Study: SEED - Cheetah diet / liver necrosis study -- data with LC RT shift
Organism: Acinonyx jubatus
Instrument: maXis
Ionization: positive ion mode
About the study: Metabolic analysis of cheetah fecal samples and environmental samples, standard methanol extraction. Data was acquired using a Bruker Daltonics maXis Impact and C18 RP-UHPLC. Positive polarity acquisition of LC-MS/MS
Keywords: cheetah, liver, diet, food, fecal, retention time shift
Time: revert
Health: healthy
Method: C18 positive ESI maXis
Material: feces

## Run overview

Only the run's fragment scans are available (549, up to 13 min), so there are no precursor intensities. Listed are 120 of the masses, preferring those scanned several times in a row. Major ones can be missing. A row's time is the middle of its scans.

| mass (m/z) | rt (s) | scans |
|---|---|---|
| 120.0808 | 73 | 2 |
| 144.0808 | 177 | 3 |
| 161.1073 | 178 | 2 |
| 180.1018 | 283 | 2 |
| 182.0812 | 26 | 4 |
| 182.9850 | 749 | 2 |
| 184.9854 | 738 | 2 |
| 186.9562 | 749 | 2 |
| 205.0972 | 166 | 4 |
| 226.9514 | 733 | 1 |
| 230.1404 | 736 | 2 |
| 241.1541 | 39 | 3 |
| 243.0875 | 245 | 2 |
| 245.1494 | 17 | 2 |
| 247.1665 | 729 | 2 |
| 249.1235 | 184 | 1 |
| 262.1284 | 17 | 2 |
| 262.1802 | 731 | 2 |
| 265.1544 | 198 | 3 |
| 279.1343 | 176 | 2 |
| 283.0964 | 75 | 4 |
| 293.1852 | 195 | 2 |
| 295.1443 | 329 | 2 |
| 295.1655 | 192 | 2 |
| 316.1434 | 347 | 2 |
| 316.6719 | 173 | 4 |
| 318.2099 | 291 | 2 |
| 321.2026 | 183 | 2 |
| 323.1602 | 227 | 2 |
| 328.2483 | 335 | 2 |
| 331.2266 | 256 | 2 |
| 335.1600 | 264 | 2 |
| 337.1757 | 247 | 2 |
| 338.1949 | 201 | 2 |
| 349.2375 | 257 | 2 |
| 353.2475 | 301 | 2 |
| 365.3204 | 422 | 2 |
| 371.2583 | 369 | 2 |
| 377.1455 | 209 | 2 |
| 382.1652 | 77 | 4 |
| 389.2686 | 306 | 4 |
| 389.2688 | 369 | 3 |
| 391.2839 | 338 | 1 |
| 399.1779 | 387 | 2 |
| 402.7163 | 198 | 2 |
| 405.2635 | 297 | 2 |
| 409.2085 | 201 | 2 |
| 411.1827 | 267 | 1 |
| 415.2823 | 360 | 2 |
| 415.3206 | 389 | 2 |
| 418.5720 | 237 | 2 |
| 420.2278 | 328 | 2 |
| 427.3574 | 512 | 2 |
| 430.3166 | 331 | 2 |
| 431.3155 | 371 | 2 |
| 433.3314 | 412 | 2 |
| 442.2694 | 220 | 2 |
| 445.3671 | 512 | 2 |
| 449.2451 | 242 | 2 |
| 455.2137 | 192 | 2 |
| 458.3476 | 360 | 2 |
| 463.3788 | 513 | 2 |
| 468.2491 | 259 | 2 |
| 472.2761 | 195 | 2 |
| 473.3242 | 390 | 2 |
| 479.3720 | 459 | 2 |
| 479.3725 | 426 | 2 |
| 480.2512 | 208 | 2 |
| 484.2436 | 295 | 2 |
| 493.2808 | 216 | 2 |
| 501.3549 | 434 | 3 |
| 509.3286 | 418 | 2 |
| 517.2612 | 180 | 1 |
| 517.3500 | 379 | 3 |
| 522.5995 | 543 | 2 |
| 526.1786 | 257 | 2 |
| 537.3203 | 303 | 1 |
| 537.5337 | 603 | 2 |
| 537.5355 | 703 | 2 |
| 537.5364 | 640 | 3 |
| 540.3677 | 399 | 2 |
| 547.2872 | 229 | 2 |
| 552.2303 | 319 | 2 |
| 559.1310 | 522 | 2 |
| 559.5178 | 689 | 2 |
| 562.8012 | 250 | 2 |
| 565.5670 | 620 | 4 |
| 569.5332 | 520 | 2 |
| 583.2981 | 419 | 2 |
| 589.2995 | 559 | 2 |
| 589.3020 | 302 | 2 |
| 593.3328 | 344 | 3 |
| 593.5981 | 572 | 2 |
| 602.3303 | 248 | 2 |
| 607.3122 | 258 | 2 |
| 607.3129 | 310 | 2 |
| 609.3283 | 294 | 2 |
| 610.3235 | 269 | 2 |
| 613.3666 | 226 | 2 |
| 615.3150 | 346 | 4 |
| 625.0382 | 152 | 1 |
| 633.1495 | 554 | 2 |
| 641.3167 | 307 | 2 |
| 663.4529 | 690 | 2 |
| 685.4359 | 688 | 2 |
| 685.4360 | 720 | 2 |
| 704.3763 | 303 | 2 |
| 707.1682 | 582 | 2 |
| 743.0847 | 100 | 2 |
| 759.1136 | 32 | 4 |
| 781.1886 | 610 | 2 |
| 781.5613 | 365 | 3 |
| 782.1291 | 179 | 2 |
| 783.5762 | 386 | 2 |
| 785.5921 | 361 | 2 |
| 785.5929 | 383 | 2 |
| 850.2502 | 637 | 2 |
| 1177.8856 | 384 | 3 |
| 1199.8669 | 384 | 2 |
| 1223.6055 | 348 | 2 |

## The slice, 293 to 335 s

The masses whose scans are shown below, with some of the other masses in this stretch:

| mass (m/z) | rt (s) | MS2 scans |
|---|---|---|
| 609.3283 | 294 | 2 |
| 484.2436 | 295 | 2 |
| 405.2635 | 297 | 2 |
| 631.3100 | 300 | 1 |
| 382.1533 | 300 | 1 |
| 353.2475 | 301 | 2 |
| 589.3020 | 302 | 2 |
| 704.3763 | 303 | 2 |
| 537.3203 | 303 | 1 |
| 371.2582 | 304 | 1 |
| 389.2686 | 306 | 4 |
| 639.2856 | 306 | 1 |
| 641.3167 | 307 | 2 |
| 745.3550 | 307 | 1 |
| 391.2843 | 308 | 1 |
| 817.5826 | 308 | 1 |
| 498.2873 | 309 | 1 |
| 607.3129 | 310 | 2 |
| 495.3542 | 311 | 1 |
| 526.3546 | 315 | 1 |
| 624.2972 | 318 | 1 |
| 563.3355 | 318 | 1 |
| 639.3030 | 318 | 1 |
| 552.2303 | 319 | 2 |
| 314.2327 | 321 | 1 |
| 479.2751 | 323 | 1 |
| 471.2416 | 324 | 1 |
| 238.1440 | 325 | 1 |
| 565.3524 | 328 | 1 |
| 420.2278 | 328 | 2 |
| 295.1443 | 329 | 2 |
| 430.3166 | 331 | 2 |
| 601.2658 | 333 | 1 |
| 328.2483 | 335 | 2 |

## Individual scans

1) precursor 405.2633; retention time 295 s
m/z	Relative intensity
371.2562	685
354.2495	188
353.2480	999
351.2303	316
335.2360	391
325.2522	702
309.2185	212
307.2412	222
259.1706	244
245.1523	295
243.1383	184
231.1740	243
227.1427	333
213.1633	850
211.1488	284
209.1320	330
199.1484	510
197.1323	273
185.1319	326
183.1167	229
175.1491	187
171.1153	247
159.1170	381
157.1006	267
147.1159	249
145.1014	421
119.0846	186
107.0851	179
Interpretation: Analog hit: a known compound | COC(=O)CCC(C)C1CCC2C3C(O)CC4CC(O)CCC4(C)C3CC(=O)C12C | [M+H]+ | delta -16.0313 | -CH4. That gives C24H36O5 ([M+H]+). Treat the relationship as a lead only.
Fragment ions:
- m/z 107.0851 C8H11+
- m/z 119.0846 C9H11+
- m/z 145.1014 C11H13+
- m/z 147.1159 C11H15+
- m/z 157.1006 C12H13+
- m/z 159.1170 C12H15+
- m/z 183.1167 C14H15+
- m/z 185.1319 C14H17+
- m/z 197.1323 C15H17+
- m/z 199.1484 C15H19+
- m/z 209.1320 C16H17+
- m/z 211.1488 C16H19+
- m/z 213.1633 C16H21+
- m/z 227.1427 C16H19O+
- m/z 231.1740 C16H23O+
- m/z 243.1383 C16H19O2+
- m/z 307.2412 C23H31+
- m/z 325.2522 C23H33O+ loss of CH4O4

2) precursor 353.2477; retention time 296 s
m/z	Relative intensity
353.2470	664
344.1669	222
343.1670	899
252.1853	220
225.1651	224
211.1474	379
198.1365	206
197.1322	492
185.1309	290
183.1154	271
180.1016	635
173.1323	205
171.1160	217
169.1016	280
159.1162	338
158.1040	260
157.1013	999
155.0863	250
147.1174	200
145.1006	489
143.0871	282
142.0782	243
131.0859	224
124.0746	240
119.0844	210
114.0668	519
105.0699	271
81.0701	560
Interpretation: Composition C24H33O2+; not identified further. Confidence 1.00. Likely class: Steroids and steroid derivatives.
Fragment ions:
- m/z 81.0701 C6H9+
- m/z 105.0699 C8H9+
- m/z 131.0859 C10H11+
- m/z 142.0782 C11H10+•
- m/z 145.1006 C11H13+
- m/z 147.1174 C11H15+
- m/z 155.0863 C12H11+
- m/z 157.1013 C12H13+
- m/z 159.1162 C12H15+
- m/z 169.1016 C13H13+
- m/z 171.1160 C13H15+
- m/z 173.1323 C13H17+
- m/z 197.1322 C15H17+
- m/z 211.1474 C16H19+
- m/z 353.2470 C24H33O2+ (precursor)

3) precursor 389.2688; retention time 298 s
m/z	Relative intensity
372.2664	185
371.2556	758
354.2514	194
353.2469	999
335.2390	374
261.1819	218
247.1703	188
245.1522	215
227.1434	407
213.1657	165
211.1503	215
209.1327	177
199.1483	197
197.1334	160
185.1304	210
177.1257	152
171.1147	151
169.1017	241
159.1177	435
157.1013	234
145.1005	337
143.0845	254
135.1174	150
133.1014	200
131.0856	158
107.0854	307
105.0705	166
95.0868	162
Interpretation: Composition C24H37O4+; not identified further. Confidence 1.00. Likely class: Steroids and steroid derivatives.
Chance of each structure:
- 3-Dehydrocholic acid, CC(CCC(=O)O)C1CCC2C3C(O)CC4CC(=O)CCC4(C)C3CC(O)C12C as [M+H-H2O]+ 0.15
- 3,12-Diketocholanic acid, CC(CCC(=O)O)C1CCC2C3CCC4CC(=O)CCC4(C)C3CC(=O)C12C as [M+H]+ 0.07
- CC(CCC(=O)O)C1CCC2C3C(O)CC4(O)CC(O)CCC4(C)C3CC(O)C12C as [M+H-2H2O]+ 0.05
- CC(CCC(=O)O)C1CCC2C3C(O)C(O)C4CC(O)CCC4(C)C3CC(O)C12C as [M+H-2H2O]+ 0.04
- 1beta-Hydroxycholic acid, CC(CCC(=O)O)C1CCC2C3C(O)CC4CC(O)CC(O)C4(C)C3CC(O)C12C as [M+H-2H2O]+ 0.04
- other 0.65
Fragment ions:
- m/z 105.0705 C8H9+
- m/z 107.0854 C8H11+
- m/z 131.0856 C10H11+
- m/z 133.1014 C10H13+
- m/z 135.1174 C10H15+
- m/z 145.1005 C11H13+
- m/z 157.1013 C12H13+
- m/z 159.1177 C12H15+
- m/z 169.1017 C13H13+
- m/z 197.1334 C15H17+
- m/z 199.1483 C15H19+
- m/z 209.1327 C16H17+
- m/z 227.1434 C16H19O+
- m/z 353.2469 C24H33O2+ loss of 2 H2O
- m/z 372.2664 C24H36O3+•

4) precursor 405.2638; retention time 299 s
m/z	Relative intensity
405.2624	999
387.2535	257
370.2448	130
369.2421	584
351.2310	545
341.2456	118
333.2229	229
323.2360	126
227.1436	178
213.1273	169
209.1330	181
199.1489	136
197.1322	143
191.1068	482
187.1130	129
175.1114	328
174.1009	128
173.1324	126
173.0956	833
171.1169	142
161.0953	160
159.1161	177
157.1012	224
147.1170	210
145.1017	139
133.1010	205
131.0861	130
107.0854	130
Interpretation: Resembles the [M+H-H2O]+ spectrum of Muricholic acid (CC(CCC(=O)O)C1CCC2C3C(O)C(O)C4CC(O)CCC4(C)C3CCC12C, m/z 391.2843); the precursor differs by +O -H2. Ion formula C24H37O5+. The scaffold is a hypothesis.
Fragment ions:
- m/z 107.0854 C8H11+
- m/z 131.0861 C10H11+
- m/z 133.1010 C10H13+
- m/z 145.1017 C11H13+
- m/z 147.1170 C11H15+
- m/z 157.1012 C12H13+
- m/z 159.1161 C12H15+
- m/z 161.0953 C11H13O+
- m/z 171.1169 C13H15+
- m/z 173.0956 C12H13O+
- m/z 173.1324 C13H17+
- m/z 175.1114 C12H15O+
- m/z 191.1068 C12H15O2+
- m/z 197.1322 C15H17+
- m/z 199.1489 C15H19+
- m/z 209.1330 C16H17+
- m/z 213.1273 C15H17O+
- m/z 227.1436 C16H19O+
- m/z 323.2360 C23H31O+
- m/z 351.2310 C24H31O2+ loss of 3 H2O
- m/z 369.2421 C24H33O3+ loss of 2 H2O
- m/z 387.2535 C24H35O4+ loss of H2O
- m/z 405.2624 C24H37O5+ (precursor)

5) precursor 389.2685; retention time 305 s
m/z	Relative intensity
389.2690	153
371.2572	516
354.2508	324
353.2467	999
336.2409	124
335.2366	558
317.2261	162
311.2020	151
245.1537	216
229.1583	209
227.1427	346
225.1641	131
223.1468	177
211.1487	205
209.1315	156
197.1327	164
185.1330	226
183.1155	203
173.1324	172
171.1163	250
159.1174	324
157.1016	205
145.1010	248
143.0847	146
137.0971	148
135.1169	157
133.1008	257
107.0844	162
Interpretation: Composition C24H37O4+; not identified further. Confidence 1.00.
Fragment ions:
- m/z 133.1008 C10H13+
- m/z 135.1169 C10H15+
- m/z 137.0971 C9H13O+
- m/z 143.0847 C11H11+
- m/z 145.1010 C11H13+
- m/z 157.1016 C12H13+
- m/z 159.1174 C12H15+
- m/z 171.1163 C13H15+
- m/z 173.1324 C13H17+
- m/z 185.1330 C14H17+
- m/z 197.1327 C15H17+
- m/z 209.1315 C16H17+
- m/z 211.1487 C16H19+
- m/z 225.1641 C17H21+
- m/z 227.1427 C16H19O+
- m/z 229.1583 C16H21O+
- m/z 245.1537 C16H21O2+
- m/z 317.2261 C24H29+
- m/z 335.2366 C24H31O+ loss of 3 H2O
- m/z 353.2467 C24H33O2+ loss of 2 H2O
- m/z 371.2572 C24H35O3+ loss of H2O
- m/z 389.2690 C24H37O4+ (precursor)

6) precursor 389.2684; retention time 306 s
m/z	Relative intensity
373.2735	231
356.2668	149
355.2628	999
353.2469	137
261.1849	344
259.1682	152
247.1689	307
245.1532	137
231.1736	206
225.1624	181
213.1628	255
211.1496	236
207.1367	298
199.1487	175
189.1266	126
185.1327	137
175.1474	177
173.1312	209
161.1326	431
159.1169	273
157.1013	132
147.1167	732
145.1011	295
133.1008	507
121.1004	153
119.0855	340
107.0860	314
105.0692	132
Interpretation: Composition C24H37O4+; not identified further. Confidence 1.00. Likely class: Steroids and steroid derivatives.
Fragment ions:
- m/z 105.0692 C8H9+
- m/z 107.0860 C8H11+
- m/z 119.0855 C9H11+
- m/z 121.1004 C9H13+
- m/z 133.1008 C10H13+
- m/z 145.1011 C11H13+
- m/z 147.1167 C11H15+
- m/z 157.1013 C12H13+
- m/z 159.1169 C12H15+
- m/z 161.1326 C12H17+
- m/z 175.1474 C13H19+
- m/z 185.1327 C14H17+
- m/z 189.1266 C13H17O+
- m/z 199.1487 C15H19+
- m/z 213.1628 C16H21+
- m/z 231.1736 C16H23O+
- m/z 245.1532 C16H21O2+
- m/z 247.1689 C16H23O2+
- m/z 261.1849 C17H25O2+
- m/z 353.2469 C24H33O2+ loss of 2 H2O

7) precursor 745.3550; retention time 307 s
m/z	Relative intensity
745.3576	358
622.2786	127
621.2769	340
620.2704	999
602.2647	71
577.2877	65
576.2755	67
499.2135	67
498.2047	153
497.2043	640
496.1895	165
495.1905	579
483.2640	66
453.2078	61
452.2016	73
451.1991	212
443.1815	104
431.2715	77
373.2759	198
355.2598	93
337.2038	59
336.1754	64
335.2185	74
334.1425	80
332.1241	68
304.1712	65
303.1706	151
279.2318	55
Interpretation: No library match. Formula candidates: C39H57N2O8S2+ 0.13.

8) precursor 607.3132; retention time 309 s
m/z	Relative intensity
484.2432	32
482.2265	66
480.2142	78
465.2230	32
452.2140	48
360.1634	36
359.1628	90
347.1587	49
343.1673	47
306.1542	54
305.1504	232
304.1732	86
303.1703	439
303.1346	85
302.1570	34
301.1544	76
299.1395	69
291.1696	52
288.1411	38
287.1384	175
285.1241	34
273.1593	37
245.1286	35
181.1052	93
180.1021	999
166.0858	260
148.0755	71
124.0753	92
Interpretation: C33H43N4O7+; most likely C33H42N4O7 as [M+H]+. No structure assigned. Confidence 0.94. Likely class: Tetrapyrroles and derivatives.
Fragment ions:
- m/z 124.0753 C7H10NO+
- m/z 148.0755 C9H10NO+
- m/z 166.0858 C9H12NO2+
- m/z 180.1021 C10H14NO2+
- m/z 287.1384 C16H19N2O3+
- m/z 291.1696 C16H23N2O3+
- m/z 299.1395 C17H19N2O3+
- m/z 301.1544 C17H21N2O3+
- m/z 303.1346 C16H19N2O4+
- m/z 303.1703 C17H23N2O3+
- m/z 305.1504 C16H21N2O4+

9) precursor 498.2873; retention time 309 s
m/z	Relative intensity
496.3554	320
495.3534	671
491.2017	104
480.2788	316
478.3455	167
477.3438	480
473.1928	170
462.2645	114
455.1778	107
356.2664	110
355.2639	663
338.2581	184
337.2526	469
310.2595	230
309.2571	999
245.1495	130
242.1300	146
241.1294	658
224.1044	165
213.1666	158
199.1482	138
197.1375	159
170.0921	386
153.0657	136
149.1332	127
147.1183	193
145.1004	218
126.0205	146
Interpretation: Best ion formula, uncertain: C26H44NO6S+.

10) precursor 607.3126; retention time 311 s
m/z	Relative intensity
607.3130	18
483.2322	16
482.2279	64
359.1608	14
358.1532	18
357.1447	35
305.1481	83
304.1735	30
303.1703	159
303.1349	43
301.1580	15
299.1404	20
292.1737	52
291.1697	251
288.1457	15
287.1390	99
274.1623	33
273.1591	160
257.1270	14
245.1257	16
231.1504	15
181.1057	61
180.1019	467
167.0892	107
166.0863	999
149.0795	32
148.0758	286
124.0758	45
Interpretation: C33H43N4O7+; most likely C33H42N4O7 as [M+H]+. No structure assigned. Confidence 0.72.
Fragment ions:
- m/z 124.0758 C7H10NO+
- m/z 148.0758 C9H10NO+
- m/z 166.0863 C9H12NO2+
- m/z 180.1019 C10H14NO2+
- m/z 273.1591 C16H21N2O2+
- m/z 287.1390 C16H19N2O3+
- m/z 291.1697 C16H23N2O3+
- m/z 303.1349 C16H19N2O4+
- m/z 303.1703 C17H23N2O3+
- m/z 482.2279 C26H32N3O6+
- m/z 607.3130 C33H43N4O7+ (precursor)

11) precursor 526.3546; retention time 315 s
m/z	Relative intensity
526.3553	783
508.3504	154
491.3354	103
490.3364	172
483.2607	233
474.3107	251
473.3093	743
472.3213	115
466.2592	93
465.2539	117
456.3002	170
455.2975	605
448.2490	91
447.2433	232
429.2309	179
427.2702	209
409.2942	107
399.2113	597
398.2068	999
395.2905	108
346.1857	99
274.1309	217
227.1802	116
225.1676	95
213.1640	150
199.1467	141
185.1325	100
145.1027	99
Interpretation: Best ion formula, uncertain: C29H52NO5S+. This scan alone may not settle the call.

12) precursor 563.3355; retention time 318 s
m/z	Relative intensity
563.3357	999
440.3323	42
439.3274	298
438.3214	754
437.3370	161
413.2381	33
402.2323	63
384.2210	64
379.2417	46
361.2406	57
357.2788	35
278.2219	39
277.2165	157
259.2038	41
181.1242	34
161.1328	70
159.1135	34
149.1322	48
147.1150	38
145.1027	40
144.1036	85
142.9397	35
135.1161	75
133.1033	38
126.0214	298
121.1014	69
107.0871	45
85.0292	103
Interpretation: Best ion formula, uncertain: C27H51N2O8S+. Confidence 0.72.
Chance of each structure for C27H50N2O8S [M+H]+:
- C[N+](C)(C)CC(CC(=O)[O-])OC(=O)CCCCCCCC=CCCCCCCCC(=O)NCCS(=O)(=O)O (in silico) 0.18
- other 0.82
Fragment ions:
- m/z 85.0292 C4H5O2+
- m/z 121.1014 C9H13+
- m/z 126.0214 C2H8NO3S+
- m/z 135.1161 C10H15+
- m/z 149.1322 C11H17+
- m/z 159.1135 C7H15N2O2+
- m/z 161.1328 C12H17+
- m/z 277.2165 C18H29O2+
- m/z 357.2788 C24H37O2+
- m/z 361.2406 C19H37O4S+
- m/z 384.2210 C20H34NO4S+
- m/z 402.2323 C20H36NO5S+
- m/z 437.3370 C25H45N2O4+
- m/z 438.3214 C25H44NO5+

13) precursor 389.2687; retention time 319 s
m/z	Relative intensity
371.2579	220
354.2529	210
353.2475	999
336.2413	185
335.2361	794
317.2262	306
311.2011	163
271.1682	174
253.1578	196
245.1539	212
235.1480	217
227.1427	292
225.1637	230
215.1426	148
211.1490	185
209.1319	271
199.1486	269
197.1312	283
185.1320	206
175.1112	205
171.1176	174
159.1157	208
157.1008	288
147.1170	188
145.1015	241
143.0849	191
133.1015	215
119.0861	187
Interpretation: Composition C24H37O4+; not identified further. Confidence 1.00.
Fragment ions:
- m/z 119.0861 C9H11+
- m/z 133.1015 C10H13+
- m/z 143.0849 C11H11+
- m/z 145.1015 C11H13+
- m/z 147.1170 C11H15+
- m/z 157.1008 C12H13+
- m/z 171.1176 C13H15+
- m/z 175.1112 C12H15O+
- m/z 185.1320 C14H17+
- m/z 199.1486 C15H19+
- m/z 209.1319 C16H17+
- m/z 211.1490 C16H19+
- m/z 215.1426 C15H19O+
- m/z 225.1637 C17H21+
- m/z 227.1427 C16H19O+
- m/z 245.1539 C16H21O2+
- m/z 311.2011 C21H27O2+
- m/z 317.2262 C24H29+
- m/z 335.2361 C24H31O+ loss of 3 H2O
- m/z 353.2475 C24H33O2+ loss of 2 H2O
- m/z 371.2579 C24H35O3+ loss of H2O

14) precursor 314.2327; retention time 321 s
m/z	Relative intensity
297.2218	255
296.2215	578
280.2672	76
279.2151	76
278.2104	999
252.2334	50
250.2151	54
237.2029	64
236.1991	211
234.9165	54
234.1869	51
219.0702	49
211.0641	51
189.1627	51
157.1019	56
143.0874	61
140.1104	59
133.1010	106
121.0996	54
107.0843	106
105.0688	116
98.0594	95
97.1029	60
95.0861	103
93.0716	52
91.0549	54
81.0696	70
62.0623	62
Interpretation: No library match. Formula: undetermined. Mass differences fit H2O to 296.2215. Low-mass fragments fit 95.0861 C7H11+, 81.0696 C6H9+.

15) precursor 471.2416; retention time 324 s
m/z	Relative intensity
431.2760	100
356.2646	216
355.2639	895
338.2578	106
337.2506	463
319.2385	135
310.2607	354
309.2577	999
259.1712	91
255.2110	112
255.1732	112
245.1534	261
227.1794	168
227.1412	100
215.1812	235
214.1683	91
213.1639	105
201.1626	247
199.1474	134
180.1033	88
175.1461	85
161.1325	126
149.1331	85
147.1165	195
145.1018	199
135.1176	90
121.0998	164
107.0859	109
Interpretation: C24H39O7S+; most likely C24H38O7S as [M+H]+. No structure assigned.

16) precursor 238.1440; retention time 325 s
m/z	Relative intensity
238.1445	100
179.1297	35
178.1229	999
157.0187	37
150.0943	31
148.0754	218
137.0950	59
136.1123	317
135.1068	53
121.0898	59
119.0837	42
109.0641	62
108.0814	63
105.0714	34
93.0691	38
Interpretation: C13H20NO3+; most likely C13H19NO3 as [M+H]+. No structure assigned. Confidence 0.85.
Fragment ions:
- m/z 108.0814 C7H10N+
- m/z 109.0641 C7H9O+
- m/z 136.1123 C9H14N+
- m/z 148.0754 C9H10NO+ loss of C4H10O2
- m/z 178.1229 C11H16NO+ loss of C2H4O2
- m/z 238.1445 C13H20NO3+ (precursor)

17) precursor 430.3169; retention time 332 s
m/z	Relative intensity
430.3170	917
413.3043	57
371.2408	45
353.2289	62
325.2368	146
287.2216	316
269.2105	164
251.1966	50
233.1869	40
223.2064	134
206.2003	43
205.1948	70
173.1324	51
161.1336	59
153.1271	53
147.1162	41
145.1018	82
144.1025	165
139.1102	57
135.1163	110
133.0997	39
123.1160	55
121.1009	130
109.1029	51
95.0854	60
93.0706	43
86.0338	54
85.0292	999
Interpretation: CAR 16:1;O2, C23H43NO6, [M+H]+; acylcarnitine by its class-specific fragments.
Fragment ions:
- m/z 85.0292 C4H5O2+
- m/z 93.0706 C7H9+
- m/z 95.0854 C7H11+
- m/z 121.1009 C9H13+
- m/z 123.1160 C9H15+
- m/z 135.1163 C10H15+
- m/z 144.1025 C7H14NO2+
- m/z 145.1018 C11H13+
- m/z 147.1162 C11H15+
- m/z 153.1271 C10H17O+
- m/z 173.1324 C13H17+
- m/z 205.1948 C15H25+
- m/z 223.2064 C15H27O+
- m/z 269.2105 C16H29O3+
- m/z 287.2216 C16H31O4+
- m/z 325.2368 C19H33O4+
- m/z 430.3170 C23H44NO6+ (precursor)

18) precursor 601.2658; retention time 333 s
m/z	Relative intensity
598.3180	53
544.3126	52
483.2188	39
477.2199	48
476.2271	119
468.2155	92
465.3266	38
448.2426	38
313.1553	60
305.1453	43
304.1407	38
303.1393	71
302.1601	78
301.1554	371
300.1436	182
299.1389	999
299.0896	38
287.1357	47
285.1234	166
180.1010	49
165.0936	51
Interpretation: C33H37N4O7+; most likely C33H36N4O7 as [M+H]+. No structure assigned. Confidence 0.89. Likely class: Tetrapyrroles and derivatives.
Fragment ions:
- m/z 285.1234 C16H17N2O3+
- m/z 287.1357 C11H19N4O5+
- m/z 299.1389 C17H19N2O3+
- m/z 301.1554 C17H21N2O3+
- m/z 305.1453 C11H21N4O6+
- m/z 313.1553 C18H21N2O3+
- m/z 476.2271 C23H32N4O7+•

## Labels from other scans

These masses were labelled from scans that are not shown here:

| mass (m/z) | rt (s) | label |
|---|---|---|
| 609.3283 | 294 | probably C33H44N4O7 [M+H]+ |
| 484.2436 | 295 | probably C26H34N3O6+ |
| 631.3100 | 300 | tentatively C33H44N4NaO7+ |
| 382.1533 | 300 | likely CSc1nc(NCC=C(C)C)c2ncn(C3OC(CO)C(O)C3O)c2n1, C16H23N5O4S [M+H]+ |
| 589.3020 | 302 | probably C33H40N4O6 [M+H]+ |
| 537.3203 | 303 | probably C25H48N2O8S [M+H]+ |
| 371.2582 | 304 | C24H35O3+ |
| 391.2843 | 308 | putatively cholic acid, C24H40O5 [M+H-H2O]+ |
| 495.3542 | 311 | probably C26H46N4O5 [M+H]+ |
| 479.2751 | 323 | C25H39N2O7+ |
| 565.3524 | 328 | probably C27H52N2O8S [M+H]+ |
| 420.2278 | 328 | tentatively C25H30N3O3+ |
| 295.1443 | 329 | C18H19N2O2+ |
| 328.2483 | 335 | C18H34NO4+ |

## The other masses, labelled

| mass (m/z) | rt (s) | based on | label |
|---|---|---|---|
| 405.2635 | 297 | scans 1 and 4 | probably C24H36O5 [M+H]+ |
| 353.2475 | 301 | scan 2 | C24H33O2+ |
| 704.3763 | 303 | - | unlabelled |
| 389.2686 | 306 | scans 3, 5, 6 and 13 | C24H37O4+ |
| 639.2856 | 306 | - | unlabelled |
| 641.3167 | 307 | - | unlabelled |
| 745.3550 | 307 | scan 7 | unlabelled |
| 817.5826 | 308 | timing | probably [2M+H]+ of the molecule that gives 391.2843 (putatively cholic acid) |
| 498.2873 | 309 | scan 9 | tentatively C26H44NO6S+ |
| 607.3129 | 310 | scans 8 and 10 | probably C33H42N4O7 [M+H]+ |
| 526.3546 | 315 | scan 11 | tentatively C29H52NO5S+ |
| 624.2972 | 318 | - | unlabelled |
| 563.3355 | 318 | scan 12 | tentatively C27H51N2O8S+ |
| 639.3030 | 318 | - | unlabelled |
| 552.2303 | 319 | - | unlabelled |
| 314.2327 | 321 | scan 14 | unlabelled |
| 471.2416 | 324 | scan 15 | probably C24H38O7S [M+H]+ |
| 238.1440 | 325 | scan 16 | probably C13H19NO3 [M+H]+ |
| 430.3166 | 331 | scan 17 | CAR 16:1;O2, C23H43NO6 [M+H]+ |
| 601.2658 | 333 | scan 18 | probably C33H36N4O7 [M+H]+ |

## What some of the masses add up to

- At 308 s, 2 masses probably come from one molecule, putatively cholic acid (C24H40O5): 391.2843 [M+H-H2O]+ and 817.5826 [2M+H]+.